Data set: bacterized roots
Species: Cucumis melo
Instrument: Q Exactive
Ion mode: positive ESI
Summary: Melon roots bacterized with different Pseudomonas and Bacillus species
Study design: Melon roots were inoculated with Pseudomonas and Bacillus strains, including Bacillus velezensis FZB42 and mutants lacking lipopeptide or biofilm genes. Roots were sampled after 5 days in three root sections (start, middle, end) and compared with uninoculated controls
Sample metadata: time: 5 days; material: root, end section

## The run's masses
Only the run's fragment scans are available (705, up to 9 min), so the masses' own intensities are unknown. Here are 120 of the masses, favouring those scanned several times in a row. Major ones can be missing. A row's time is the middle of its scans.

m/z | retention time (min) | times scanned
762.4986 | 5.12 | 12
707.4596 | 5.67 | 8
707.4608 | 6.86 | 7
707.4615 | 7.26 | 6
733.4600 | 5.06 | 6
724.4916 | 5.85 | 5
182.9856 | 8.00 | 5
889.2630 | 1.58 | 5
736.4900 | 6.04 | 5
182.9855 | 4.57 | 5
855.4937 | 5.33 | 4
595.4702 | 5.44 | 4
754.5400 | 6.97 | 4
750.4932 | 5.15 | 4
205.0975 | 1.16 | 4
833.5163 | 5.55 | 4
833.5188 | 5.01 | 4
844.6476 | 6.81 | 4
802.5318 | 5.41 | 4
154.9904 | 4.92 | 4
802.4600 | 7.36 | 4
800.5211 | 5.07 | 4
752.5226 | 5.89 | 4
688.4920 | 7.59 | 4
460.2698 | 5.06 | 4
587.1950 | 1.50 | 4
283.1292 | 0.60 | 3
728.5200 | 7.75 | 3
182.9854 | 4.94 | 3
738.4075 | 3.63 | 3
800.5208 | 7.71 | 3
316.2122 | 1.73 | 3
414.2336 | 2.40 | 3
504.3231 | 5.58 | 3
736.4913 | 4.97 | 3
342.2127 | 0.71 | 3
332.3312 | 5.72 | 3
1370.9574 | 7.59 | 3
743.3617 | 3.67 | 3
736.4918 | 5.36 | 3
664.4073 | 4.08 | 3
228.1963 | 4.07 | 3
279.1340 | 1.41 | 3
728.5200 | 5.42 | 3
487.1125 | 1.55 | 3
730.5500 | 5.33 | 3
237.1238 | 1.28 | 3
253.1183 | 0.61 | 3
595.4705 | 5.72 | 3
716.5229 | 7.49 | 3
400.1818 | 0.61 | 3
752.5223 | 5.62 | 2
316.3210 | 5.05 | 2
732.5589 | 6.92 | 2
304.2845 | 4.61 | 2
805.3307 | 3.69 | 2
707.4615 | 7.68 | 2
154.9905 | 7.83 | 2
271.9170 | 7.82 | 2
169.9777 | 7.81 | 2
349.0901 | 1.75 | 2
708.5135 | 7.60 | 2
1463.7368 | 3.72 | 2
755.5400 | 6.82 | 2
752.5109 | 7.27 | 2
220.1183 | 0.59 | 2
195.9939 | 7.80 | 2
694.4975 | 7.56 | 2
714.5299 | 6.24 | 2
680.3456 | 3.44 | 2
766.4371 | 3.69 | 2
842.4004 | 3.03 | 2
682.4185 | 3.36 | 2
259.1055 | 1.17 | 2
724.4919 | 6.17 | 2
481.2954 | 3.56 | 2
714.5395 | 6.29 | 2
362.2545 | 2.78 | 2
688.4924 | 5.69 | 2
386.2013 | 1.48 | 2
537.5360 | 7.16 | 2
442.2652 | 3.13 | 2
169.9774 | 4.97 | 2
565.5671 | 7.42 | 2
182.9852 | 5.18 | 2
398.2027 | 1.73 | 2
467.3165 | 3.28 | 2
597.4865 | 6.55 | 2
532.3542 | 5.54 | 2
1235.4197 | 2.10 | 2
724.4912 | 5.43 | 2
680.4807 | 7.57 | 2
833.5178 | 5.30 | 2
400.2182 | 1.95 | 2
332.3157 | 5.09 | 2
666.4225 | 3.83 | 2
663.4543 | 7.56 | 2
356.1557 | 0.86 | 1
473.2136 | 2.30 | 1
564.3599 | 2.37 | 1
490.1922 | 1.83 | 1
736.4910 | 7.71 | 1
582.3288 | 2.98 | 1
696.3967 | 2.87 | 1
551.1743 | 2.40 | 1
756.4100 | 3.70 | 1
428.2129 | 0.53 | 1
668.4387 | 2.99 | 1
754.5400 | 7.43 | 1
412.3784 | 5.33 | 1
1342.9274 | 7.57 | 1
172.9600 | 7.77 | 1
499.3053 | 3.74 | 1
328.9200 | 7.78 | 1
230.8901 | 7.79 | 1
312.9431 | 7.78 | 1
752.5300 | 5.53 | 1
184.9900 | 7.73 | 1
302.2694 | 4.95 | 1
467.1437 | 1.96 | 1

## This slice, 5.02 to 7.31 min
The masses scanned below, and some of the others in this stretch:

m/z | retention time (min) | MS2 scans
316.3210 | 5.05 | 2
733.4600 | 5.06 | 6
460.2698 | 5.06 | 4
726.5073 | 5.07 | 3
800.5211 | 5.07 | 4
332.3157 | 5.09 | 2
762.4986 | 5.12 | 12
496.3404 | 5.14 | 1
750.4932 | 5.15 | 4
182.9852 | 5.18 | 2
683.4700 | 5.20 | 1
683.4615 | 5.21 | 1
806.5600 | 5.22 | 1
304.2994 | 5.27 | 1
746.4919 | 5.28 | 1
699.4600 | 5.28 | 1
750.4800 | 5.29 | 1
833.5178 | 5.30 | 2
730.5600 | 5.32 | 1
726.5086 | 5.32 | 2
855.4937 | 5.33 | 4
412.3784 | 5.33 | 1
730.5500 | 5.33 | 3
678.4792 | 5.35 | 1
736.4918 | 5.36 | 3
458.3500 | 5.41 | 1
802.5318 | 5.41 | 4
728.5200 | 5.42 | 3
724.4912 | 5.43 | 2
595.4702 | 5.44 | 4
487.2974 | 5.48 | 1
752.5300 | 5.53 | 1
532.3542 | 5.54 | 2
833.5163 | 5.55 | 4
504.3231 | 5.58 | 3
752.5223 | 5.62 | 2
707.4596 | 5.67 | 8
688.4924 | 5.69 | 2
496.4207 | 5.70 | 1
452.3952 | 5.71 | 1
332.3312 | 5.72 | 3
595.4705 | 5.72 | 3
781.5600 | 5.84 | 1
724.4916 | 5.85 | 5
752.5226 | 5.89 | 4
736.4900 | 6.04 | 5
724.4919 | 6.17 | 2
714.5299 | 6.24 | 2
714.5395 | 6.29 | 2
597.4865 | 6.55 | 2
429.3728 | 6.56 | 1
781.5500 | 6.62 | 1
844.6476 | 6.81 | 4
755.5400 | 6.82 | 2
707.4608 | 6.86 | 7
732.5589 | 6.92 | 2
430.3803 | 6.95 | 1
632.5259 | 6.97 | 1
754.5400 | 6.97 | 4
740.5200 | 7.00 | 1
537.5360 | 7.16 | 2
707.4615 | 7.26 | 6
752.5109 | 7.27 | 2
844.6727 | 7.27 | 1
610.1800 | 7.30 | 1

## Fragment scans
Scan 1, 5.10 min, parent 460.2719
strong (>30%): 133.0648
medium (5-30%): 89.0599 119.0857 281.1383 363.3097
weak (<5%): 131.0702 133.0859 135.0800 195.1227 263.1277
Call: Ion formula probably C26H38NO6+.
Peaks:
  119.0857 C9H11+
  131.0702 C6H11O3+
  133.0648 C9H9O+
  195.1227 C8H19O5+
  281.1383 C15H21O5+

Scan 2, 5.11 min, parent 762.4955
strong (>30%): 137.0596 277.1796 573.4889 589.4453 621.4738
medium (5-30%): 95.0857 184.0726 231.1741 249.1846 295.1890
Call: Neutral losses: C2H8NO4P to 621.4738. Small ions: 95.0857 C7H11+.

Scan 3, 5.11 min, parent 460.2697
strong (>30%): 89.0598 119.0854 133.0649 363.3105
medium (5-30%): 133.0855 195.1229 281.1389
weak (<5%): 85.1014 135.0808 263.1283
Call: Ion formula probably C26H38NO6+. A better scan would help confirm this.
Peaks:
  85.1014 C6H13+
  119.0854 C9H11+
  133.0649 C9H9O+
  195.1229 C8H19O5+
  281.1389 C15H21O5+

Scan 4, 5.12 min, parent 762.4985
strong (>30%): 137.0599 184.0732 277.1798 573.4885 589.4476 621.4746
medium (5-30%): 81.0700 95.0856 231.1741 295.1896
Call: Small ions: 137.0599 C8H9O2+, 95.0856 C7H11+, 81.0700 C6H9+.

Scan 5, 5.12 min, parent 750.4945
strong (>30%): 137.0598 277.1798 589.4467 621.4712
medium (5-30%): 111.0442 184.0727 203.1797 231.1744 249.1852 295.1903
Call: Tentative formulas, best first: C45H68NO8+, score 0.54. The first would be C45H67NO8 as [M+H]+. Assuming C45H68NO8+: fragment formulas: 589.4467 C36H61O6+, 295.1903 C17H27O4+, 277.1798 C17H25O3+, 249.1852 C16H25O2+, 231.1744 C16H23O+, 203.1797 C15H23+, 137.0598 C8H9O2+, 111.0442 C6H7O2+.

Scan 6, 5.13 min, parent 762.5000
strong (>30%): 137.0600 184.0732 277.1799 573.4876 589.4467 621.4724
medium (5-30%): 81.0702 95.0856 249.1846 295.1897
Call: Small ions: 137.0600 C8H9O2+, 95.0856 C7H11+, 81.0702 C6H9+.

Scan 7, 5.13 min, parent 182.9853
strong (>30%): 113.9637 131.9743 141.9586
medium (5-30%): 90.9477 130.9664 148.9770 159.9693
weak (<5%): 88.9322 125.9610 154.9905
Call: Likely inorganic or metal-containing ion.

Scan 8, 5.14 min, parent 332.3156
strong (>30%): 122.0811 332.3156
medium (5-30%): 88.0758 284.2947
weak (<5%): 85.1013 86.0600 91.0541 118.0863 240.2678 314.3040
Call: Likely formula C19H41NO3 ([M+H]+, ion C19H42NO3+).
Peaks:
  85.1013 C6H13+
  86.0600 C4H8NO+
  88.0758 C4H10NO+
  118.0863 C5H12NO2+
  122.0811 C4H12NO3+
  284.2947 C18H38NO+
  332.3156 precursor
Ranked candidates for C19H41NO3 [M+H]+:
  19% CCCCCCCCCCCCCCC[N+]([O-])(CCO)CCO (in silico)
  81% none of these

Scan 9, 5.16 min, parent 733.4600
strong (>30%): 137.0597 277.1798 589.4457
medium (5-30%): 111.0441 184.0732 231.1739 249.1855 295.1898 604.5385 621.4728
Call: Small ions: 111.0441 C6H7O2+.

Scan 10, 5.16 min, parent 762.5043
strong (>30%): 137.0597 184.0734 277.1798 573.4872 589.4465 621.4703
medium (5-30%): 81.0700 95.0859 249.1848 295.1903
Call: Small ions: 95.0859 C7H11+, 81.0700 C6H9+.

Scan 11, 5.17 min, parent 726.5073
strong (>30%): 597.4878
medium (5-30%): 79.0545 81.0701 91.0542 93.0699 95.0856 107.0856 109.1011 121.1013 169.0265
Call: [M+NH4]+ of C40H69O8P; a weak lead is CCC=CCC=CCC=CCCCCCCCC(=O)OC(COC(=O)CCCCCCCC=CCC=CCCCCC)COP(=O)(O)OC or something close to it. Class: Glycerophospholipids.
Peaks:
  79.0545 C6H7+
  81.0701 C6H9+
  91.0542 C7H7+
  93.0699 C7H9+
  95.0856 C7H11+
  107.0856 C8H11+
  109.1011 C8H13+
  121.1013 C9H13+
  169.0265 C4H10O5P+

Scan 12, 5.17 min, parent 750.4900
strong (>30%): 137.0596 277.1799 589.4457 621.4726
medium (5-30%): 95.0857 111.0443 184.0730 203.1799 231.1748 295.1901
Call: Small ions: 111.0443 C6H7O2+, 95.0857 C7H11+.

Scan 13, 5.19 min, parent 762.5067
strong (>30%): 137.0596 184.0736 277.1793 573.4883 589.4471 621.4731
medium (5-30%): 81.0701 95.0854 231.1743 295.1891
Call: A weak lead: PE 36:4, C41H74NO8P, [M+Na]+. Another ion of the same compound would help confirm this.
Peaks:
  81.0701 C6H9+
  95.0854 C7H11+
  137.0596 C8H9O2+
  231.1743 C16H23O+
  277.1793 C17H25O3+
  295.1891 C15H28NaO4+
  573.4883 C37H65O4+

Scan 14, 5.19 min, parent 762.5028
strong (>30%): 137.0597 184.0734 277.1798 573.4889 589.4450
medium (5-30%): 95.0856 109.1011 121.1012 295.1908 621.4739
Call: A weak lead: PE 36:4, C41H74NO8P, [M+Na]+. Another ion of the same compound would help confirm this.
Peaks:
  95.0856 C7H11+
  109.1011 C8H13+
  121.1012 C9H13+
  137.0597 C8H9O2+
  277.1798 C17H25O3+
  295.1908 C17H27O4+
  573.4889 C37H65O4+

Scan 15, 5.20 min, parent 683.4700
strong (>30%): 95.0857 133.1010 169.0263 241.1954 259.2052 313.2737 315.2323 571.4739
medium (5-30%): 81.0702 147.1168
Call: Small ions: 147.1168 C11H15+, 133.1010 C10H13+, 95.0857 C7H11+, 81.0702 C6H9+.

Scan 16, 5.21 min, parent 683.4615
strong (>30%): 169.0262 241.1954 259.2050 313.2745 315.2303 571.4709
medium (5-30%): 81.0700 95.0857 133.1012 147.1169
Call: Small ions: 147.1169 C11H15+, 133.1012 C10H13+, 95.0857 C7H11+, 81.0700 C6H9+. Tentative formulas, best first: C38H64N2NaO7+, score 0.15.

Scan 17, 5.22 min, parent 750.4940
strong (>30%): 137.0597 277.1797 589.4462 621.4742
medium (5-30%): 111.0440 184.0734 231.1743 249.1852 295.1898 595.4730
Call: Small ions: 111.0440 C6H7O2+. Tentative formulas, best first: C45H68NO8+, score 0.28.

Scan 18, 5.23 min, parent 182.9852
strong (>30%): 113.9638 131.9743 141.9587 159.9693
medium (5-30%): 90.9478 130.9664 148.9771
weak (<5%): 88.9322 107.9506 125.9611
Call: Likely inorganic or metal-containing ion.

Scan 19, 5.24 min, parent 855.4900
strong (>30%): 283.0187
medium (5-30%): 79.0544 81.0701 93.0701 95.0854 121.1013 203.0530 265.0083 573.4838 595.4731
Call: Small ions: 121.1013 C9H13+, 95.0854 C7H11+, 93.0701 C7H9+, 81.0701 C6H9+, 79.0544 C6H7+.

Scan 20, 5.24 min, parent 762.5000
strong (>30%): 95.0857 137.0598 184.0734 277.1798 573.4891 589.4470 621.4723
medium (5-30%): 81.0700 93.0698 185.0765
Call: Small ions: 95.0857 C7H11+, 93.0698 C7H9+, 81.0700 C6H9+.

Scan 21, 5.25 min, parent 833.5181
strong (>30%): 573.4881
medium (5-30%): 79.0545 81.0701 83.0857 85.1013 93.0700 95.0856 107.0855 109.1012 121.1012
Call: A weak lead: PI 34:3, C43H77O13P, [M+H]+.
Peaks:
  79.0545 C6H7+
  81.0701 C6H9+
  83.0857 C6H11+
  85.1013 C6H13+
  93.0700 C7H9+
  95.0856 C7H11+
  107.0855 C8H11+
  109.1012 C8H13+
  121.1012 C9H13+
  573.4881 C37H65O4+

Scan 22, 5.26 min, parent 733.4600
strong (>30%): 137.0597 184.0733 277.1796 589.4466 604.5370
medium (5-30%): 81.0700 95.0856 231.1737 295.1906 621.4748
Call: Small ions: 95.0856 C7H11+, 81.0700 C6H9+.

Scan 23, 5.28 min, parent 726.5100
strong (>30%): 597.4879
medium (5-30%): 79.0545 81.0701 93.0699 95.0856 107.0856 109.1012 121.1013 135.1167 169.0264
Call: [M+NH4]+ of C40H69O8P; a weak lead is CCC=CCC=CCC=CCCCCCCCC(=O)OC(COC(=O)CCCCCCCC=CCC=CCCCCC)COP(=O)(O)OC or something close to it. Class: Glycerophospholipids.
Peaks:
  79.0545 C6H7+
  81.0701 C6H9+
  93.0699 C7H9+
  95.0856 C7H11+
  107.0856 C8H11+
  109.1012 C8H13+
  121.1013 C9H13+
  135.1167 C10H15+
  169.0264 C4H10O5P+
  597.4879 C39H65O4+

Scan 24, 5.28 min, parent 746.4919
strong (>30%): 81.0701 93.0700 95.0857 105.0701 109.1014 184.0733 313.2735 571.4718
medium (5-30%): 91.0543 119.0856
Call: Ion formula probably C37H74NNaO10P+. Another ion of the same compound would help confirm this.
Peaks:
  81.0701 C6H9+
  91.0543 C7H7+
  93.0700 C7H9+
  95.0857 C7H11+
  105.0701 C8H9+
  109.1014 C8H13+
  119.0856 C9H11+
  313.2735 C19H37O3+

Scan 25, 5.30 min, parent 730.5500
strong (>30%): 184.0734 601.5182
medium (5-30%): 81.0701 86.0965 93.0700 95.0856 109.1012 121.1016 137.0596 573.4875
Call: Small ions: 121.1016 C9H13+, 109.1012 C8H13+, 95.0856 C7H11+, 93.0700 C7H9+, 86.0965 C5H12N+, 81.0701 C6H9+.

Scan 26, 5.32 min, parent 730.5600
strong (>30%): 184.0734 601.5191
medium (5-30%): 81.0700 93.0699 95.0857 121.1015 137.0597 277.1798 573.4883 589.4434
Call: Small ions: 121.1015 C9H13+, 95.0857 C7H11+, 93.0699 C7H9+, 81.0700 C6H9+. Tentative formulas, best first: C42H77NNaO7+, score 0.13.

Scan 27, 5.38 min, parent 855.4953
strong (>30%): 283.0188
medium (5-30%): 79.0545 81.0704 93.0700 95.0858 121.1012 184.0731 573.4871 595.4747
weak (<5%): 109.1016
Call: Small ions: 121.1012 C9H13+, 95.0858 C7H11+, 93.0700 C7H9+, 81.0704 C6H9+, 79.0545 C6H7+.

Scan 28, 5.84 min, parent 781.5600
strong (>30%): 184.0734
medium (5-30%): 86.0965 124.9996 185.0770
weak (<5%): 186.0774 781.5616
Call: A weak lead: PC 36:5, C44H78NO8P, [M+H]+. The selected precursor is its M+1 isotope peak.

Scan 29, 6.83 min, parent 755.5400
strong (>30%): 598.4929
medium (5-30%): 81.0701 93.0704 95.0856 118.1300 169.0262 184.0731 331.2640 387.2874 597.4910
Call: Ion formula probably C42H77NO8P+. The selected precursor is its M+1 isotope peak.

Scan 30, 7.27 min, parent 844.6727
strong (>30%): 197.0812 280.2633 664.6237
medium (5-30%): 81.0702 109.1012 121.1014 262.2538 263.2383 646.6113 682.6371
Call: Small ions: 121.1014 C9H13+, 109.1012 C8H13+, 81.0702 C6H9+.

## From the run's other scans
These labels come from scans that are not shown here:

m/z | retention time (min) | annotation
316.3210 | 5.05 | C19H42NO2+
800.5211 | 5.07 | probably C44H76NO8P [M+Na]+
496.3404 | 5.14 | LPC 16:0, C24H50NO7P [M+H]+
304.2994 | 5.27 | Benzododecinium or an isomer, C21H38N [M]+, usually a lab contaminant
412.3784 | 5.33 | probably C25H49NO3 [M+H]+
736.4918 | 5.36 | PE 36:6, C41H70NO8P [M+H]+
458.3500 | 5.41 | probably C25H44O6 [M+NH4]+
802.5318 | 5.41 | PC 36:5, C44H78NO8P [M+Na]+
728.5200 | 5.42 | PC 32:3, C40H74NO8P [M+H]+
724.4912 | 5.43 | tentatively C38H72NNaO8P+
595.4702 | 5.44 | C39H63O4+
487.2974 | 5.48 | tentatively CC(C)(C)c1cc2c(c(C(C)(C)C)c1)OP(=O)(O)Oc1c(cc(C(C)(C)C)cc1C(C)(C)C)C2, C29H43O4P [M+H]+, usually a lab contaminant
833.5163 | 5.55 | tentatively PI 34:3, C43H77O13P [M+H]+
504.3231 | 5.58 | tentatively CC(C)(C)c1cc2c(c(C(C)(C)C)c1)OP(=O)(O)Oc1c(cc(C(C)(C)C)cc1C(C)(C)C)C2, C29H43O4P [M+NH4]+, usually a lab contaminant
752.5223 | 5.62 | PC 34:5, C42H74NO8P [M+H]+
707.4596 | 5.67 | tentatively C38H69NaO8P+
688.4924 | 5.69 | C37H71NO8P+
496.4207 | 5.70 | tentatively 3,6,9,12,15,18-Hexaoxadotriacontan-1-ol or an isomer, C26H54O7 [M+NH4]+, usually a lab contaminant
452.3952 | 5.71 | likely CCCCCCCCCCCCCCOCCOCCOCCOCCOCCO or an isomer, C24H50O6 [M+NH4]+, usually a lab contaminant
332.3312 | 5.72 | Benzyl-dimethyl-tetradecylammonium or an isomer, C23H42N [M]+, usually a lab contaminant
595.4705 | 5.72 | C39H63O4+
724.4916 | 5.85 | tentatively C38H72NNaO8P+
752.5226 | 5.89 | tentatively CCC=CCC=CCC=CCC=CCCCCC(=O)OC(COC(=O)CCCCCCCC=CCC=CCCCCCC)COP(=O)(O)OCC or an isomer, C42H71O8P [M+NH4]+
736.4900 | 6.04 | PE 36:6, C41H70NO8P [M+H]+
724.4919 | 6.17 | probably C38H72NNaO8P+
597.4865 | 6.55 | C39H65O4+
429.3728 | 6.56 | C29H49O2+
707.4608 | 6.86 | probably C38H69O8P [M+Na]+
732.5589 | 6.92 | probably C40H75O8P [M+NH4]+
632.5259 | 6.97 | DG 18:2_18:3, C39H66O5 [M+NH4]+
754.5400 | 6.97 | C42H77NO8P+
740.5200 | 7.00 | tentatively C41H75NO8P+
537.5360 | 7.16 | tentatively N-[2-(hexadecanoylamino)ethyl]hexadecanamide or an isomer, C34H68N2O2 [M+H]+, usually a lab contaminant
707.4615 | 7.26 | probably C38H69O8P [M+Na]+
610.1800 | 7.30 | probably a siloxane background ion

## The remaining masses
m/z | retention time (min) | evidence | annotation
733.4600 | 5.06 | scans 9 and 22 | unknown
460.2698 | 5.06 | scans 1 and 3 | tentatively C26H38NO6+
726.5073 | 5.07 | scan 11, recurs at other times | tentatively CCC=CCC=CCC=CCCCCCCCC(=O)OC(COC(=O)CCCCCCCC=CCC=CCCCCC)COP(=O)(O)OC or an isomer, C40H69O8P [M+NH4]+ (perhaps background, or a peak's tail)
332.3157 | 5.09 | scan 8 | probably C19H41NO3 [M+H]+
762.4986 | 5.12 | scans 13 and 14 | tentatively PE 36:4, C41H74NO8P [M+Na]+
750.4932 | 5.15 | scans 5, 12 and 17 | unknown
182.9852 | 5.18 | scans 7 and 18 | probably an inorganic or metal-containing ion
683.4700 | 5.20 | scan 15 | unknown
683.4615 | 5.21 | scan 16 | unknown
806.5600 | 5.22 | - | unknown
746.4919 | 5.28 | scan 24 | tentatively C37H74NNaO10P+
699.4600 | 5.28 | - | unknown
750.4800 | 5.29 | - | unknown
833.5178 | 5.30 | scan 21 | tentatively PI 34:3, C43H77O13P [M+H]+
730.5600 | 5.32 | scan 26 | unknown
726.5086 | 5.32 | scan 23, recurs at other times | tentatively CCC=CCC=CCC=CCCCCCCCC(=O)OC(COC(=O)CCCCCCCC=CCC=CCCCCC)COP(=O)(O)OC or an isomer, C40H69O8P [M+NH4]+ (perhaps background, or a peak's tail)
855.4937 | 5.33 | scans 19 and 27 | unknown
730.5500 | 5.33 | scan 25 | unknown
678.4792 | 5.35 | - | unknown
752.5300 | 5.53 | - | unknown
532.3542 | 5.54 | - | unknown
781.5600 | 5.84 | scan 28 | perhaps an isotope peak of C44H79NO8P+
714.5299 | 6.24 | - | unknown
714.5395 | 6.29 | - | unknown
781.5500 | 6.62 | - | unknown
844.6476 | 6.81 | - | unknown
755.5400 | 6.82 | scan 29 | perhaps an isotope peak of C42H77NO8P+
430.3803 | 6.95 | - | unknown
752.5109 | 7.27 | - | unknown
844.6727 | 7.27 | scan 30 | unknown